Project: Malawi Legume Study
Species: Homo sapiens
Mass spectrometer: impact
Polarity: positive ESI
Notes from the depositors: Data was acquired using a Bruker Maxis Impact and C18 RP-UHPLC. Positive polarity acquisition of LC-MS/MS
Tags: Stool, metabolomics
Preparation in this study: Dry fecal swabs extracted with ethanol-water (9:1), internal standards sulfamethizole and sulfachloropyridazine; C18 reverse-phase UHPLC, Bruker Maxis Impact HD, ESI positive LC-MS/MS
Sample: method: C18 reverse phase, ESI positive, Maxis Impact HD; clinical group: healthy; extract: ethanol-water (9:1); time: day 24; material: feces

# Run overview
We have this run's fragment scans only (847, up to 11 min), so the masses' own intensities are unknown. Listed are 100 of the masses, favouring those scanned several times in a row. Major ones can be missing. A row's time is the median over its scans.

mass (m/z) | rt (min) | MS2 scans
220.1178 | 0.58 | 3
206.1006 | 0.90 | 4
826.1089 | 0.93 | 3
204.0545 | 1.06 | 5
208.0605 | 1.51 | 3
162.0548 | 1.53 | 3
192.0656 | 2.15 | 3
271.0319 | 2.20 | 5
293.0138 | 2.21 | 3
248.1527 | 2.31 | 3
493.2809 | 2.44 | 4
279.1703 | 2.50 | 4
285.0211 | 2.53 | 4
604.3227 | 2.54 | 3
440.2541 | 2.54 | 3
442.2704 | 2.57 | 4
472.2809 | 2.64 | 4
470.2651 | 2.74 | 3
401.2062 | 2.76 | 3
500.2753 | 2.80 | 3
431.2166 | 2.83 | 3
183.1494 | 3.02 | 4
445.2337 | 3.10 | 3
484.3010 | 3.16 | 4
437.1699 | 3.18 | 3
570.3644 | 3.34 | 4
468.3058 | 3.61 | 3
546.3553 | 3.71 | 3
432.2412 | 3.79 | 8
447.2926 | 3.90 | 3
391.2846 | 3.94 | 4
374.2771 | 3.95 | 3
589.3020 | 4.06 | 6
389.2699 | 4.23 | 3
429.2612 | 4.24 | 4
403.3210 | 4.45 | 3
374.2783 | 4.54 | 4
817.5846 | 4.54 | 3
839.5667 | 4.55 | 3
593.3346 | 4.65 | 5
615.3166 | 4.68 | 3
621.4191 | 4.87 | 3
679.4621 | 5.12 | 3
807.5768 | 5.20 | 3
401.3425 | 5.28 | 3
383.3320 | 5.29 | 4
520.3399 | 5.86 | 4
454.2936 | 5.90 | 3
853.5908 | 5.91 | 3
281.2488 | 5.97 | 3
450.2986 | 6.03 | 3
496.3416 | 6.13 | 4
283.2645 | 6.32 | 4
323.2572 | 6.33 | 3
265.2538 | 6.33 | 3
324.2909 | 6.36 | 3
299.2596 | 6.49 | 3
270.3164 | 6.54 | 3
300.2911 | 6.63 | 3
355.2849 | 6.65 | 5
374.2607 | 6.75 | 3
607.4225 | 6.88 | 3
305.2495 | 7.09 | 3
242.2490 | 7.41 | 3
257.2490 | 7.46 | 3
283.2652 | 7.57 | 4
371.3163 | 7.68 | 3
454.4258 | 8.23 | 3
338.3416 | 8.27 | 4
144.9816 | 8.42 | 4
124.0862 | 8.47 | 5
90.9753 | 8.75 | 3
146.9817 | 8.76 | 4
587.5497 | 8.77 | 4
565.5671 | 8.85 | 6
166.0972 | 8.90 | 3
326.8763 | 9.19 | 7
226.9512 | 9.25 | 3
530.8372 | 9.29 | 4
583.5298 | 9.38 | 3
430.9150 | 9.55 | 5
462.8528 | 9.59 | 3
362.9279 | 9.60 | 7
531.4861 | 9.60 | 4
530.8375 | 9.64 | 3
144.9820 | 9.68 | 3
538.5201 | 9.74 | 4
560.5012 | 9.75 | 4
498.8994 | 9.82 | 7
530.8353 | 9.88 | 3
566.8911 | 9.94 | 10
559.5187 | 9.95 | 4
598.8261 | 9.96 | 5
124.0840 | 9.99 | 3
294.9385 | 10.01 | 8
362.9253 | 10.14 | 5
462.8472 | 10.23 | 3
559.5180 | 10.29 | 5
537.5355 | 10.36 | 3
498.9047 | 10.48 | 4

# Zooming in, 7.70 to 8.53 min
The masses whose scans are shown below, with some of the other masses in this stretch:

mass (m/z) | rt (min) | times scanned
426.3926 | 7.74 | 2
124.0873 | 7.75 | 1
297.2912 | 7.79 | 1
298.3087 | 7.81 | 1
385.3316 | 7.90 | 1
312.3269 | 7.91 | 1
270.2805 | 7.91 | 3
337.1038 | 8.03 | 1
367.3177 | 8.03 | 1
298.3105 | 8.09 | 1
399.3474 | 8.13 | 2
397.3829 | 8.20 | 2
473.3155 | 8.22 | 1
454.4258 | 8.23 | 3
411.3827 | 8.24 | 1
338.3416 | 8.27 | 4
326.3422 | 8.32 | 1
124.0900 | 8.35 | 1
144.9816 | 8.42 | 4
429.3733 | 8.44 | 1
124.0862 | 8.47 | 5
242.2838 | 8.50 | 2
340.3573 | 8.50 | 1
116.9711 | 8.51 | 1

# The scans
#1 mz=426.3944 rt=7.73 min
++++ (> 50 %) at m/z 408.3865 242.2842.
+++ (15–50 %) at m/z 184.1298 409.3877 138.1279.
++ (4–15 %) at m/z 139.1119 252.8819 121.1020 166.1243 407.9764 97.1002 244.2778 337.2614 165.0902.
The ion is C26H52NO3+. A better scan would help confirm this.
Peak assignments: 97.1002 = C7H13+ | 121.1020 = C9H13+ | 138.1279 = C9H16N+ | 139.1119 = C9H15O+ | 165.0902 = C10H13O2+ | 242.2842 = C16H36N+ | 408.3865 = C26H50NO2+ (loss of H2O)

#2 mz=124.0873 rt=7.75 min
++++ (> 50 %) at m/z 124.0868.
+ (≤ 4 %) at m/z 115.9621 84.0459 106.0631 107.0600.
Tentative composition C6H10N3+.

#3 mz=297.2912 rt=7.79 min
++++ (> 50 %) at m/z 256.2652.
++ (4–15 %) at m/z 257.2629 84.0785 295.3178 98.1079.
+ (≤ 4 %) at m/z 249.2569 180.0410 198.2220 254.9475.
Tentative composition C18H37N2O+. A better scan would help confirm this.
Peak assignments: 256.2652 = C16H34NO+ (loss of C2H3N)

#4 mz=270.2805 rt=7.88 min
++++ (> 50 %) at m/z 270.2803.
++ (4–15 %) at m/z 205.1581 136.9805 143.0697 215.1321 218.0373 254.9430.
Tentative composition C17H36NO+. A better scan would help confirm this.

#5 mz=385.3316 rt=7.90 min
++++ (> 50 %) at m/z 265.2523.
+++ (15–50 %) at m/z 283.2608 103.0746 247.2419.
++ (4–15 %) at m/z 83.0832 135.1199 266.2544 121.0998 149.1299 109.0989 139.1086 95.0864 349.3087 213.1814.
Tentative composition C23H45O4+. A better scan would help confirm this.
Peak assignments: 95.0864 = C7H11+ | 103.0746 = C5H11O2+ | 265.2523 = C18H33O+ | 349.3087 = C23H41O2+ (loss of 2 H2O)
Structure candidates for C23H44O4 [M+H]+, most likely first: 12-(oxan-2-yloxy)octadecanoic acid, CCCCCCC(CCCCCCCCCCC(=O)O)OC1CCCCO1 (10%) | 12-pentanoyloxyoctadecanoic acid, CCCCCCC(CCCCCCCCCCC(=O)O)OC(=O)CCCC (4%) | not listed (86%)

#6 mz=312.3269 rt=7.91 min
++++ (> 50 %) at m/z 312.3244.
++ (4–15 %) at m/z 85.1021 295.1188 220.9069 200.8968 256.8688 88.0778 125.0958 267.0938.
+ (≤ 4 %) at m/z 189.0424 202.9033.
Tentative composition C20H42NO+.

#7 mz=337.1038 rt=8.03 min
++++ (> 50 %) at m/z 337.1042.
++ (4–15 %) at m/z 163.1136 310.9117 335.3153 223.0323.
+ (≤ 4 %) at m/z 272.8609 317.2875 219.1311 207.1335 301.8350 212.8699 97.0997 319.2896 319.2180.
Tentative composition C18H18NaO5+. A better scan would help confirm this.

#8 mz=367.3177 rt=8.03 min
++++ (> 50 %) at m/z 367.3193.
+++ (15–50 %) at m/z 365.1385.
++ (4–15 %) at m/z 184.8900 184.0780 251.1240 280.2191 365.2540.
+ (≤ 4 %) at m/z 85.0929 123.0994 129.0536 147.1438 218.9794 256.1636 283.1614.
Tentative composition C21H44NaO3+. A better scan would help confirm this.

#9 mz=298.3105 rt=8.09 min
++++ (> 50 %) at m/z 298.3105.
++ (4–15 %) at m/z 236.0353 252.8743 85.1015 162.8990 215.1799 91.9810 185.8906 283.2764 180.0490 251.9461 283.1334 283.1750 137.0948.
The ion is C19H40NO+.

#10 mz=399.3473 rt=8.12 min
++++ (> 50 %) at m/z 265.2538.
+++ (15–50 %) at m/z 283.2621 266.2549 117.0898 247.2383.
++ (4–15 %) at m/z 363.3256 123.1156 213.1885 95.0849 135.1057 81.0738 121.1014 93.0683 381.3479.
Tentative composition C24H47O4+. A better scan would help confirm this.
Peak assignments: 95.0849 = C7H11+ | 117.0898 = C6H13O2+ | 121.1014 = C9H13+ | 123.1156 = C9H15+ | 265.2538 = C18H33O+ | 283.2621 = C18H35O2+ | 363.3256 = C24H43O2+ (loss of 2 H2O)

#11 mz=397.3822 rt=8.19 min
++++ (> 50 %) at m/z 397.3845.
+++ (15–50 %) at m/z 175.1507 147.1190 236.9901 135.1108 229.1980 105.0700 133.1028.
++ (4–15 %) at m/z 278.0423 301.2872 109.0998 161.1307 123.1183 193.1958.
Tentative composition C29H49+. A better scan would help confirm this. Some main peaks are unassigned, so the spectrum may be mixed.

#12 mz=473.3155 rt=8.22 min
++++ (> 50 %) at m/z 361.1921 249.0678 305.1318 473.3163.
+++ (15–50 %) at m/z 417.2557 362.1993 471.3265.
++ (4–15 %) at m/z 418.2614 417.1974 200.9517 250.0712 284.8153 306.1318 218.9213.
Ion C29H46O3P+, likely [M+H]+ of C29H45O3P; structure open. Likely class: Benzene and substituted derivatives.
Peak assignments: 249.0678 = C13H14O3P+ | 305.1318 = C17H22O3P+ | 361.1921 = C21H30O3P+ | 417.2557 = C25H38O3P+ (loss of C4H8) | 473.3163 = precursor
Structure candidates for C29H45O3P [M+H]+, most likely first: CC(C)(C)c1ccc(OP(C)(=O)Oc2ccc(C(C)(C)C)cc2C(C)(C)C)c(C(C)(C)C)c1 (25%) | bis(2,4-ditert-butylphenyl) methyl phosphite, COP(Oc1ccc(C(C)(C)C)cc1C(C)(C)C)Oc1ccc(C(C)(C)C)cc1C(C)(C)C (14%) | Cc1cc(C(C)(C)C)c(OP(O)Oc2ccc(C(C)(C)C)cc2C(C)(C)C)c(C(C)(C)C)c1 (11%) | not listed (50%)

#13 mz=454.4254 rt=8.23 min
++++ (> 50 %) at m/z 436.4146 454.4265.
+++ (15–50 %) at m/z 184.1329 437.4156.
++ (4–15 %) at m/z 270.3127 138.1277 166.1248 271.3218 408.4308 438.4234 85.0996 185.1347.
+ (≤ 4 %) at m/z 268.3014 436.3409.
The ion is C28H56NO3+. A better scan would help confirm this.
Peak assignments: 138.1277 = C9H16N+ | 184.1329 = C10H18NO2+ | 436.4146 = C28H54NO2+ (loss of H2O) | 454.4265 = precursor

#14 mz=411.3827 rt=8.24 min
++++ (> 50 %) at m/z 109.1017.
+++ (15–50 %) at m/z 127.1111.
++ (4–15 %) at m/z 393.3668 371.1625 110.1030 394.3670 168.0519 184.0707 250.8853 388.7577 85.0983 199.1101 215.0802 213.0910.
Tentative composition C26H51O3+.
Peak assignments: 109.1017 = C8H13+ | 127.1111 = C8H15O+

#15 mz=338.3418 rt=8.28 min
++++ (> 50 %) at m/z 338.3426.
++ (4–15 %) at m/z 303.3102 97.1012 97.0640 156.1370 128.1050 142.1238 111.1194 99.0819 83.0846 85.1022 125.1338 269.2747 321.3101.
The ion is C22H44NO+.

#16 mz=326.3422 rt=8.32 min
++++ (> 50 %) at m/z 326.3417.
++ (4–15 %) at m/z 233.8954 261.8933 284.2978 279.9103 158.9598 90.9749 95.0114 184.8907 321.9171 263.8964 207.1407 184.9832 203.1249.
Tentative composition C21H44NO+. A better scan would help confirm this.

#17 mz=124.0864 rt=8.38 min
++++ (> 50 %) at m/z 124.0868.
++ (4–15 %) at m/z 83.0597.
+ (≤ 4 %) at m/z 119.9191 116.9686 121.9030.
Tentative composition C6H10N3+.
Peak assignments: 83.0597 = C4H7N2+ (loss of C2H3N) | 124.0868 = precursor

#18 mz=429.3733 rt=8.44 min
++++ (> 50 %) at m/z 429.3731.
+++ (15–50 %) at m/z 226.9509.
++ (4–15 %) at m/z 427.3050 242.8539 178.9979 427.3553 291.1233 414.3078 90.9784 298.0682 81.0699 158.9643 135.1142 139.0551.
Tentative composition C29H49O2+. A better scan would help confirm this.

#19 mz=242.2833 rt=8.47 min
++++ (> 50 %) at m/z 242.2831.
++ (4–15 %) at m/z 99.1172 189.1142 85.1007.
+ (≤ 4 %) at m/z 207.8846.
The ion is C16H36N+. Likely class: Organonitrogen compounds.
Peak assignments: 85.1007 = C6H13+ | 99.1172 = C7H15+ | 242.2831 = precursor

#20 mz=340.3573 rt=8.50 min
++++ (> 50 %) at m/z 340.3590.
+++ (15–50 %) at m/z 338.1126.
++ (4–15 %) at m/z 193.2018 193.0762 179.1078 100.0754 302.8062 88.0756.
Tentative composition C22H46NO+. A better scan would help confirm this.

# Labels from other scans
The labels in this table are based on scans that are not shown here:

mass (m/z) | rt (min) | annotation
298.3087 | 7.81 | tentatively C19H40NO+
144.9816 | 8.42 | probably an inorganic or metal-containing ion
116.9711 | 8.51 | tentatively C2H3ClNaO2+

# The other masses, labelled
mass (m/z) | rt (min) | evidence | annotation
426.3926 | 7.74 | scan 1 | probably C26H52NO3+
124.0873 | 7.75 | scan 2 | tentatively C6H10N3+
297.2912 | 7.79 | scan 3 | tentatively C18H37N2O+
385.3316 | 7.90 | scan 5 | tentatively C23H45O4+
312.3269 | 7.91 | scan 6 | tentatively C20H42NO+
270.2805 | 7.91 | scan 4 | tentatively C17H36NO+
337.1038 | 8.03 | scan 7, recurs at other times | tentatively C18H18NaO5+ (perhaps background, or a peak's tail)
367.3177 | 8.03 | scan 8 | tentatively C21H44NaO3+
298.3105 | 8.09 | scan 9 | probably C19H40NO+
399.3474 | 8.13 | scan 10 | tentatively C24H47O4+
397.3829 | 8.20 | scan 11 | tentatively C29H49+ (the spectrum may be mixed)
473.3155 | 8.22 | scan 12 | probably C29H45O3P [M+H]+
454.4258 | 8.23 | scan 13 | probably C28H56NO3+
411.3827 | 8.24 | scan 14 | tentatively C26H51O3+
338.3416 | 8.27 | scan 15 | probably C22H44NO+
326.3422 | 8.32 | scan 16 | tentatively C21H44NO+
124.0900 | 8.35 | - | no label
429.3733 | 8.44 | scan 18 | tentatively C29H49O2+
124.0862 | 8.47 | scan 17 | tentatively C6H10N3+
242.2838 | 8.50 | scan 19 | C16H36N+
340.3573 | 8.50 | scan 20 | tentatively C22H46NO+